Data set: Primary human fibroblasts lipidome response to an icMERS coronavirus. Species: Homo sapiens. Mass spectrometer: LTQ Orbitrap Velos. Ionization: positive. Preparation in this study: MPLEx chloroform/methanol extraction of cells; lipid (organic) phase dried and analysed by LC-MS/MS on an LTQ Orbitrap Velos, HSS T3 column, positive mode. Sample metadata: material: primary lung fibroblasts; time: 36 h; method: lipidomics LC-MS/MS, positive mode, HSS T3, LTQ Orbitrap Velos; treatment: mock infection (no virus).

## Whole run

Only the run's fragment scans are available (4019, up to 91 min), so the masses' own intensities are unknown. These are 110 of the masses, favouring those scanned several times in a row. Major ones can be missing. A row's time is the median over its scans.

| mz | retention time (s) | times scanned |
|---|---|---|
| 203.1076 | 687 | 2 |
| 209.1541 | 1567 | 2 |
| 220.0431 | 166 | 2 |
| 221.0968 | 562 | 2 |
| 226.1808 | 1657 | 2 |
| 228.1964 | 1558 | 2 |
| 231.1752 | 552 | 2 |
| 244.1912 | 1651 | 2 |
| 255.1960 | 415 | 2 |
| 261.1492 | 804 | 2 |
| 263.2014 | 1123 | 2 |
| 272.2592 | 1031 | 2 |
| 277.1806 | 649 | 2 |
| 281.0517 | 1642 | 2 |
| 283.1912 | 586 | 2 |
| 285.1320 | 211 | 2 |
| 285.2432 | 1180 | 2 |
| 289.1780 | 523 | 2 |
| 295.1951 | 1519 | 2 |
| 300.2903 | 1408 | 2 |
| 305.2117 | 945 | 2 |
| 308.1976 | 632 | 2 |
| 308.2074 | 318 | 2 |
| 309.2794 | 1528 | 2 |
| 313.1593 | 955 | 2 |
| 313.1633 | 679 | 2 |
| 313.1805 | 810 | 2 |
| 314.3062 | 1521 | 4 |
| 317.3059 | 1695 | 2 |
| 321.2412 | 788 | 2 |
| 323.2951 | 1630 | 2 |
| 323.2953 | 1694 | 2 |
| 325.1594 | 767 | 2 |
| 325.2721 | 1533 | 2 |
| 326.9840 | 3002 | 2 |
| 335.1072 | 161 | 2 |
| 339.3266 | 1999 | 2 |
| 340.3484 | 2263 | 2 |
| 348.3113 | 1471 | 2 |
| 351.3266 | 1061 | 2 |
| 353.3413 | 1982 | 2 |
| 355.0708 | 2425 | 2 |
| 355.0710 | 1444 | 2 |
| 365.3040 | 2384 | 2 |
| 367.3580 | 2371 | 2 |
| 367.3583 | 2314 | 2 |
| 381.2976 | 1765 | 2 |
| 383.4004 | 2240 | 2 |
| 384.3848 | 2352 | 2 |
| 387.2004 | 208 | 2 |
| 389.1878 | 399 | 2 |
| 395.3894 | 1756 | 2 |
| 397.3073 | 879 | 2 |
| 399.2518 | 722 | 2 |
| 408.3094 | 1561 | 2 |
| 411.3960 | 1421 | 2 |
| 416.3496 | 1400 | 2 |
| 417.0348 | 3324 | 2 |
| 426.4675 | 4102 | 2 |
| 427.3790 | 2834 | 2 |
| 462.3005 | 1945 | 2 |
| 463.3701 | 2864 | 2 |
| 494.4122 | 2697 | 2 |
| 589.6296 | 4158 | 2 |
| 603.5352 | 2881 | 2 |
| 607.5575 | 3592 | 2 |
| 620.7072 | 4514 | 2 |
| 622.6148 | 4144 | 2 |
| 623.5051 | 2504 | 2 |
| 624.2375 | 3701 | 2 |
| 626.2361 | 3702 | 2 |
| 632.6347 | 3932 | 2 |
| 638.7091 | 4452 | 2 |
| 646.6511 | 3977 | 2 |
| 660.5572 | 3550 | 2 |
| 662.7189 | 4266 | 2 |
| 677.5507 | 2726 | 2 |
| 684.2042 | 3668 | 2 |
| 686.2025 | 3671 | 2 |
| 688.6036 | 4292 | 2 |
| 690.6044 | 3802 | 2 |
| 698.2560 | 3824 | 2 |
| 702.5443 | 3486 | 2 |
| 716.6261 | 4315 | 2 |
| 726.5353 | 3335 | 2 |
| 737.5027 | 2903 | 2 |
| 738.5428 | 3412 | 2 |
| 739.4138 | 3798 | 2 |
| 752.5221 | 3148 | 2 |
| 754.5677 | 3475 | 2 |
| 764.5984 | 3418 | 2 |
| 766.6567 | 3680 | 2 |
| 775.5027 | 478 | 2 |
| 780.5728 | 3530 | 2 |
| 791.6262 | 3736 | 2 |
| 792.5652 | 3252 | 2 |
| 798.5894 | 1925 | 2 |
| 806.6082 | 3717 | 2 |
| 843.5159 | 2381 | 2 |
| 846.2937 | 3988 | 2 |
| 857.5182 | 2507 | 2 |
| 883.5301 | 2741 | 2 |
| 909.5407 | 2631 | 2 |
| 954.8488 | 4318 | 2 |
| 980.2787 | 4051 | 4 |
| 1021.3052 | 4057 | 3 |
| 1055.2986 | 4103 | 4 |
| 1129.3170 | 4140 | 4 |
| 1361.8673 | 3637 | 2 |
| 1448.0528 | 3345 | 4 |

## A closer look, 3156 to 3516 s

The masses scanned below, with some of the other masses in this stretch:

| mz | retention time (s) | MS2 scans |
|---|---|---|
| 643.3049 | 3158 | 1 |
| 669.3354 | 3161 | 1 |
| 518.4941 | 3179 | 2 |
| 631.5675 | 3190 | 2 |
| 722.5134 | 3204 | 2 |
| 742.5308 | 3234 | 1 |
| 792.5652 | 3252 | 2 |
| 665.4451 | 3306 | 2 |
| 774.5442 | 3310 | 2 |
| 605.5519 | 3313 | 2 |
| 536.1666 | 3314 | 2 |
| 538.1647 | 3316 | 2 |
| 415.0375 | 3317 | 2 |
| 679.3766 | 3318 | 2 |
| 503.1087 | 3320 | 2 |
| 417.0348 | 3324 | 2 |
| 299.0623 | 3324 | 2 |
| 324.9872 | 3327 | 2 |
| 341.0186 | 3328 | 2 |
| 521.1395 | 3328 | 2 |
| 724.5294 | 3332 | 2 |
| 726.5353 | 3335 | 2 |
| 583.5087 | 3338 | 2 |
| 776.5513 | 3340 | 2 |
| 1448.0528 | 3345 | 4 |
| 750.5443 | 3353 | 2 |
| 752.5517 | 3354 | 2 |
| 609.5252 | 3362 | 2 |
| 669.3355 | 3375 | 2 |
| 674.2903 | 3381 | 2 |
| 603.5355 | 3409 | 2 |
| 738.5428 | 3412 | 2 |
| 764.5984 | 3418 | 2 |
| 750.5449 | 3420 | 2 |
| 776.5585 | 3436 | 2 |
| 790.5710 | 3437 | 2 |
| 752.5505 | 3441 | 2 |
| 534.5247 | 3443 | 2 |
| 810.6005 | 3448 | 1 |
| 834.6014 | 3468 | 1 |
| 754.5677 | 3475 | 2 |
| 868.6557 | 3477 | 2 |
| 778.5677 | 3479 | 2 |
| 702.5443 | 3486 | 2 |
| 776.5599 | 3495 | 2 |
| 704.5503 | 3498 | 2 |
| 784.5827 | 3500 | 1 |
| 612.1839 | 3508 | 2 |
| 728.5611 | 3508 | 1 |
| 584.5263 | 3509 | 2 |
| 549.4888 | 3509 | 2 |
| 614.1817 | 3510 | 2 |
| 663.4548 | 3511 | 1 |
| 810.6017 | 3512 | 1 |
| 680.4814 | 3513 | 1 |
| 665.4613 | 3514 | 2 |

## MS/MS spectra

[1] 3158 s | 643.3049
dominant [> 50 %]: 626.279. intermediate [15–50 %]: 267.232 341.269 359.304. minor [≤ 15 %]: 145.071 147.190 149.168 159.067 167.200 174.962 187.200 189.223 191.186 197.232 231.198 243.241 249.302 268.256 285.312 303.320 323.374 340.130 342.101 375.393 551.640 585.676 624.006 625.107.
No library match. Formula: undetermined. Mass differences fit NH3 to 626.279.

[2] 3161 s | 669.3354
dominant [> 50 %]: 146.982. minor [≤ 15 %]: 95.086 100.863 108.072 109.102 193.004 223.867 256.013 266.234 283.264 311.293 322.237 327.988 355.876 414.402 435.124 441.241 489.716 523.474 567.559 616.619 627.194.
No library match. Formula: undetermined. Small ions: 109.102 C8H13+, 95.086 C7H11+.

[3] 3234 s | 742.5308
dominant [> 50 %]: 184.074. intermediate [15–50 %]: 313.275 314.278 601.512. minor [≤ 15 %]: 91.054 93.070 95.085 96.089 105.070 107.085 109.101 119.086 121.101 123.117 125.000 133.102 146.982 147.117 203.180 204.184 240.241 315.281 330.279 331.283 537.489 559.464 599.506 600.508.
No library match. Formula: undetermined. Mass differences fit C2H8NO4P to 601.512. Small ions: 119.086 C9H11+, 95.085 C7H11+.

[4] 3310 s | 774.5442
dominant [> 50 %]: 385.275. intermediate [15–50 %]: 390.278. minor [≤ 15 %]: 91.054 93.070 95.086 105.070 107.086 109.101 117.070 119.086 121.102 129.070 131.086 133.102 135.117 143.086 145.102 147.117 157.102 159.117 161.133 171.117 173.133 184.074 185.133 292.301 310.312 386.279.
[M+H]+ of PE O-40:8, C45H76NO7P; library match, given at the level the spectrum supports.
Peak assignments: m/z 390.278 C20H41NO4P+; m/z 385.275 C25H37O3+; m/z 310.312 C20H40NO+; m/z 292.301 C20H38N+; m/z 184.074 C5H15NO4P+; m/z 171.117 C13H15+; m/z 161.133 C12H17+; m/z 159.117 C12H15+; m/z 147.117 C11H15+; m/z 145.102 C11H13+; m/z 143.086 C11H11+; m/z 135.117 C10H15+; m/z 133.102 C10H13+; m/z 131.086 C10H11+; m/z 129.070 C10H9+; m/z 121.102 C9H13+; m/z 119.086 C9H11+; m/z 117.070 C9H9+; m/z 107.086 C8H11+; m/z 105.070 C8H9+; m/z 95.086 C7H11+; m/z 93.070 C7H9+; m/z 91.054 C7H7+

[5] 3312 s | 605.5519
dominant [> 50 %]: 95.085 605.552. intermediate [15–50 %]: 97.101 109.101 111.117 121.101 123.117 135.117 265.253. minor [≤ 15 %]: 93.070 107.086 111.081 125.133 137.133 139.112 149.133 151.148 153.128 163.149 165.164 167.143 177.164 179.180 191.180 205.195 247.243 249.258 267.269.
Ion C39H73O4+, likely [M+H-H2O]+ of C39H74O5; structure open. Class: Glycerolipids.
Peak assignments: m/z 605.552 C39H73O4+ precursor; m/z 267.269 C18H35O+; m/z 265.253 C18H33O+; m/z 249.258 C18H33+; m/z 247.243 C18H31+; m/z 179.180 C13H23+; m/z 177.164 C13H21+; m/z 167.143 C11H19O+; m/z 165.164 C12H21+; m/z 163.149 C12H19+; m/z 153.128 C10H17O+; m/z 151.148 C11H19+; m/z 149.133 C11H17+; m/z 137.133 C10H17+; m/z 135.117 C10H15+; m/z 125.133 C9H17+; m/z 123.117 C9H15+; m/z 121.101 C9H13+; m/z 111.117 C8H15+; m/z 111.081 C7H11O+; m/z 109.101 C8H13+; m/z 107.086 C8H11+; m/z 97.101 C7H13+; m/z 95.085 C7H11+; m/z 93.070 C7H9+

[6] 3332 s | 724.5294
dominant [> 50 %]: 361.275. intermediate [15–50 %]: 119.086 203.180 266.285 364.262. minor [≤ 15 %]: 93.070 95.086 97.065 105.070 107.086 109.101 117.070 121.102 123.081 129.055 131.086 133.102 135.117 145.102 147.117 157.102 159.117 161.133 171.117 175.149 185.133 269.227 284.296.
The ion is C41H75NO7P+.
Peak assignments: m/z 364.262 C18H39NO4P+; m/z 361.275 C23H37O3+; m/z 269.227 C20H29+; m/z 266.285 C18H36N+; m/z 203.180 C15H23+; m/z 185.133 C14H17+; m/z 175.149 C13H19+; m/z 171.117 C13H15+; m/z 161.133 C12H17+; m/z 157.102 C12H13+; m/z 147.117 C11H15+; m/z 145.102 C11H13+; m/z 135.117 C10H15+; m/z 133.102 C10H13+; m/z 131.086 C10H11+; m/z 129.055 C6H9O3+; m/z 121.102 C9H13+; m/z 119.086 C9H11+; m/z 117.070 C9H9+; m/z 109.101 C8H13+; m/z 107.086 C8H11+; m/z 105.070 C8H9+; m/z 97.065 C6H9O+; m/z 95.086 C7H11+; m/z 93.070 C7H9+

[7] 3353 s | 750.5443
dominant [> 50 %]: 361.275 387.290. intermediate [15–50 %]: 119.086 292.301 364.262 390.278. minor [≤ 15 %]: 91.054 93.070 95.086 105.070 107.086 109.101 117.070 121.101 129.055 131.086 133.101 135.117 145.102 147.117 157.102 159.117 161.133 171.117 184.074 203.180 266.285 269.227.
The ion is C43H77NO7P+. Class: Glycerophospholipids.
Peak assignments: m/z 390.278 C20H41NO4P+; m/z 387.290 C25H39O3+; m/z 364.262 C18H39NO4P+; m/z 361.275 C23H37O3+; m/z 292.301 C20H38N+; m/z 269.227 C20H29+; m/z 266.285 C18H36N+; m/z 203.180 C15H23+; m/z 184.074 C5H15NO4P+; m/z 171.117 C13H15+; m/z 161.133 C12H17+; m/z 157.102 C12H13+; m/z 147.117 C11H15+; m/z 145.102 C11H13+; m/z 135.117 C10H15+; m/z 133.101 C10H13+; m/z 131.086 C10H11+; m/z 129.055 C6H9O3+; m/z 121.101 C9H13+; m/z 119.086 C9H11+; m/z 117.070 C9H9+; m/z 109.101 C8H13+; m/z 107.086 C8H11+; m/z 105.070 C8H9+; m/z 95.086 C7H11+; m/z 93.070 C7H9+; m/z 91.054 C7H7+

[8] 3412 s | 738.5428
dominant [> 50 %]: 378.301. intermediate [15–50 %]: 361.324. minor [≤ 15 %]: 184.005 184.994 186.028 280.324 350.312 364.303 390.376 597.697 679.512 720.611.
Ion C42H77NO7P+, likely [M+H]+ of C42H76NO7P; structure open. Class: Glycerophospholipids. A better scan would help confirm this.
Peak assignments: m/z 378.301 C23H40NO3+

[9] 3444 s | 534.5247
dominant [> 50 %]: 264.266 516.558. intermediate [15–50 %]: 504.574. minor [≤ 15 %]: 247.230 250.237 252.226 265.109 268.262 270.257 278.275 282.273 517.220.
Tentative composition C35H68NO2+. Some main peaks are unassigned, so the spectrum may be mixed.

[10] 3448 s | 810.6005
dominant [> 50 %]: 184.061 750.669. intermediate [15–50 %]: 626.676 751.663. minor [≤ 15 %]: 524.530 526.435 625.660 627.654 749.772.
Tentatively the lipid PC 38:4 (C46H84NO8P, [M+H]+). Some main peaks are unassigned, so the spectrum may be mixed.

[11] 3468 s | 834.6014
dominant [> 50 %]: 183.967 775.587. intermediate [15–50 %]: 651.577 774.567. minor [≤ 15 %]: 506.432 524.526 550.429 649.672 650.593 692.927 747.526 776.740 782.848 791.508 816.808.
Tentative composition C48H85NO8P+. A better scan would help confirm this. Some main peaks are unassigned, so the spectrum may be mixed.

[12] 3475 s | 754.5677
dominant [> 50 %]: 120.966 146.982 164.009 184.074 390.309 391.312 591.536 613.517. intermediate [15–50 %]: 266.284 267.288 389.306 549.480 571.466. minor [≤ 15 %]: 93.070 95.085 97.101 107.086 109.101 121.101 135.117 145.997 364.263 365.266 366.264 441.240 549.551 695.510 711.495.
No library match. Formula: undetermined. Small ions: 135.117 C10H15+, 109.101 C8H13+, 107.086 C8H11+, 97.101 C7H13+, 95.085 C7H11+, 93.070 C7H9+.

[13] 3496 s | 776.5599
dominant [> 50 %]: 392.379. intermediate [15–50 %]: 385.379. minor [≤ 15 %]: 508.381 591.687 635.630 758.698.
The ion is C45H79NO7P+. A better scan would help confirm this. Some main peaks are unassigned, so the spectrum may be mixed.

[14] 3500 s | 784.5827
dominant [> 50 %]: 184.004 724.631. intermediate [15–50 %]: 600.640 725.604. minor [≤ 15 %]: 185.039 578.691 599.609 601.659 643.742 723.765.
Tentative composition C42H84NNaO8P+. Some main peaks are unassigned, so the spectrum may be mixed.

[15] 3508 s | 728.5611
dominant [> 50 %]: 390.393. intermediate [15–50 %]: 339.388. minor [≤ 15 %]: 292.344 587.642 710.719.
The ion is C41H79NO7P+. A better scan would help confirm this. Some main peaks are unassigned, so the spectrum may be mixed.

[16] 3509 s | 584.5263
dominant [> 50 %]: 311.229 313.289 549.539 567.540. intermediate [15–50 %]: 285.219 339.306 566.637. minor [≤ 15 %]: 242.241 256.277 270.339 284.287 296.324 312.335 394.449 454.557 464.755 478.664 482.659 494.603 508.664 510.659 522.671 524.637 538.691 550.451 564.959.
Tentative composition C35H70NO5+. Some main peaks are unassigned, so the spectrum may be mixed.

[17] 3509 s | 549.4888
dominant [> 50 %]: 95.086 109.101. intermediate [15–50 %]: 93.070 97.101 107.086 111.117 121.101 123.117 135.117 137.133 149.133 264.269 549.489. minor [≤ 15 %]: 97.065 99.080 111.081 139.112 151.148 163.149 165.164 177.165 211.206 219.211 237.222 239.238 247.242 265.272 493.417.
The ion is C35H65O4+. A better scan would help confirm this.
Peak assignments: m/z 549.489 C35H65O4+ precursor; m/z 239.238 C16H31O+; m/z 237.222 C16H29O+; m/z 219.211 C16H27+; m/z 211.206 C14H27O+; m/z 163.149 C12H19+; m/z 151.148 C11H19+; m/z 149.133 C11H17+; m/z 139.112 C9H15O+; m/z 137.133 C10H17+; m/z 135.117 C10H15+; m/z 123.117 C9H15+; m/z 121.101 C9H13+; m/z 111.117 C8H15+; m/z 111.081 C7H11O+; m/z 109.101 C8H13+; m/z 107.086 C8H11+; m/z 97.101 C7H13+; m/z 95.086 C7H11+; m/z 93.070 C7H9+

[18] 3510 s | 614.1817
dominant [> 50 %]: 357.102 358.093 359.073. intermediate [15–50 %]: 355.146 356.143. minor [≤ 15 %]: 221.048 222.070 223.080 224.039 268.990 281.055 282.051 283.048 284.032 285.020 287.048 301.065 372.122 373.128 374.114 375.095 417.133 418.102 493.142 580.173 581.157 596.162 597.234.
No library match. Candidate ion formulas, none certain: C29H32N3O10S+ 0.12.

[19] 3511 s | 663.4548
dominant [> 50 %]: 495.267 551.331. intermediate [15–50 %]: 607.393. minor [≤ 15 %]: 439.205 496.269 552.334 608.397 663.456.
[M+H]+ of C42H63O4P; best candidate, uncertain: Tris(2,4-di-tert-butylphenyl)phosphate, CC(C)(C)c1ccc(OP(=O)(Oc2ccc(C(C)(C)C)cc2C(C)(C)C)Oc2ccc(C(C)(C)C)cc2C(C)(C)C)c(C(C)(C)C)c1.
Peak assignments: m/z 663.456 C42H64O4P+ precursor; m/z 607.393 C38H56O4P+ (loss of C4H8); m/z 551.331 C34H48O4P+; m/z 495.267 C30H40O4P+; m/z 439.205 C26H32O4P+
Chance of each structure for C42H63O4P [M+H]+: Tris(2,4-di-tert-butylphenyl)phosphate, CC(C)(C)c1ccc(OP(=O)(Oc2ccc(C(C)(C)C)cc2C(C)(C)C)Oc2ccc(C(C)(C)C)cc2C(C)(C)C)c(C(C)(C)C)c1: 0.63; other: 0.37

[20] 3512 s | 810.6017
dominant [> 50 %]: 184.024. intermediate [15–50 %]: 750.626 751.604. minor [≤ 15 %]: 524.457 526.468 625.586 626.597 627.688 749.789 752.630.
Tentatively the lipid PC 38:4 (C46H84NO8P, [M+H]+).
Peak assignments: m/z 751.604 C45H84O6P+ (loss of CHNO2); m/z 184.024 C7H6NO5+

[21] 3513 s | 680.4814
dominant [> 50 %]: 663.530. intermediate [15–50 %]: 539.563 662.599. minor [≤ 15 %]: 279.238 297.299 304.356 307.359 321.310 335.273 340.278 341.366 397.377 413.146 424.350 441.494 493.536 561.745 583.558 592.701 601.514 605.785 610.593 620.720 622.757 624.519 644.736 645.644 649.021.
Tentative composition C42H67NO4P+. This ion alone may not settle the call. Some main peaks are unassigned, so the spectrum may be mixed.

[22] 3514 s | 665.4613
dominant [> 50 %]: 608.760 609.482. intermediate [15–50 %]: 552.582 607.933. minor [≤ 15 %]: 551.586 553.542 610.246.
Tentative composition C42H64O4P+. The selected precursor is its M+2 isotope peak.

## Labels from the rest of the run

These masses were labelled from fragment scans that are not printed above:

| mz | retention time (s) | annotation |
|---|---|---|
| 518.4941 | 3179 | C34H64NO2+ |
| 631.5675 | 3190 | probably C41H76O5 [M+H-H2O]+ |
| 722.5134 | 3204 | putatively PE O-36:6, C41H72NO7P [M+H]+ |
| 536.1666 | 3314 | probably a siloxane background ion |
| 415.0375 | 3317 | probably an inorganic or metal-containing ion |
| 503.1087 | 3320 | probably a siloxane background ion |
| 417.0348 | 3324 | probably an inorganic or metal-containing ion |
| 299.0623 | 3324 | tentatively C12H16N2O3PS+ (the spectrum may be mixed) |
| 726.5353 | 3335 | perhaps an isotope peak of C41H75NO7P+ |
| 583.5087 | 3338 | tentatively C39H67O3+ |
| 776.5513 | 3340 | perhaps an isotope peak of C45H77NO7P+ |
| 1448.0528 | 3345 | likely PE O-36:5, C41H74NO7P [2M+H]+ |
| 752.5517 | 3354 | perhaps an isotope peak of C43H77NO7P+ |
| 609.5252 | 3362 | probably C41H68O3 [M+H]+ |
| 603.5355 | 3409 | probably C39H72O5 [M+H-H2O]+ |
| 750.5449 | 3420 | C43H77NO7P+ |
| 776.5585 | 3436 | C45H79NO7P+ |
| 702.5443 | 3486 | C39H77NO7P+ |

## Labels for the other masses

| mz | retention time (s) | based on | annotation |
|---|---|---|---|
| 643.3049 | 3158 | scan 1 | unassigned |
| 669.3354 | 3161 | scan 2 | unassigned |
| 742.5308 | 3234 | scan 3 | unassigned |
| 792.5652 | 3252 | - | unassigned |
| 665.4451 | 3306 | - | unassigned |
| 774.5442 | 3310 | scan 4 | putatively PE O-40:8, C45H76NO7P [M+H]+ |
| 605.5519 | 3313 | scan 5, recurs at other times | probably C39H74O5 [M+H-H2O]+ (perhaps background, or a peak's tail) |
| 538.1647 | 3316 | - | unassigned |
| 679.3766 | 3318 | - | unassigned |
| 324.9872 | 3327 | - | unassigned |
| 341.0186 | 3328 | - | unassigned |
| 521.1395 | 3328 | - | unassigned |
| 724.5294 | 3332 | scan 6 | C41H75NO7P+ |
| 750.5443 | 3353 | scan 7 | C43H77NO7P+ |
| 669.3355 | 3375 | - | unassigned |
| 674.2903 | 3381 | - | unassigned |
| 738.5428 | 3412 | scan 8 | probably C42H76NO7P [M+H]+ |
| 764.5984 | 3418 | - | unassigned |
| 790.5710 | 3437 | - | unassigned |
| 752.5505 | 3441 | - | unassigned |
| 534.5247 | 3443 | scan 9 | tentatively C35H68NO2+ (the spectrum may be mixed) |
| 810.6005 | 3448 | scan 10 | tentatively PC 38:4, C46H84NO8P [M+H]+ (the spectrum may be mixed) |
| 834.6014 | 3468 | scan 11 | tentatively C48H85NO8P+ (the spectrum may be mixed) |
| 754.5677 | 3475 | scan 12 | unassigned |
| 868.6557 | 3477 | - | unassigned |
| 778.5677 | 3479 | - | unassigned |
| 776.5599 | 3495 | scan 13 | probably C45H79NO7P+ (the spectrum may be mixed) |
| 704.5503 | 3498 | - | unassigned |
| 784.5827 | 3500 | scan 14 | tentatively C42H84NNaO8P+ (the spectrum may be mixed) |
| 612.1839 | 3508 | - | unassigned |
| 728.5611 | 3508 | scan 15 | probably C41H79NO7P+ (the spectrum may be mixed) |
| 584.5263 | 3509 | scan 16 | tentatively C35H70NO5+ (the spectrum may be mixed) |
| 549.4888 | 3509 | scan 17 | probably C35H65O4+ |
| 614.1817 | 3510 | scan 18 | unassigned |
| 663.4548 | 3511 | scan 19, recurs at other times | tentatively Tris(2,4-di-tert-butylphenyl)phosphate, C42H63O4P [M+H]+, usually a lab contaminant (perhaps background, or a peak's tail) |
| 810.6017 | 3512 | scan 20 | tentatively PC 38:4, C46H84NO8P [M+H]+ |
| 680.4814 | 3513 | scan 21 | tentatively C42H67NO4P+ (the spectrum may be mixed) |
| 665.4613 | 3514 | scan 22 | perhaps an isotope peak of C42H64O4P+ |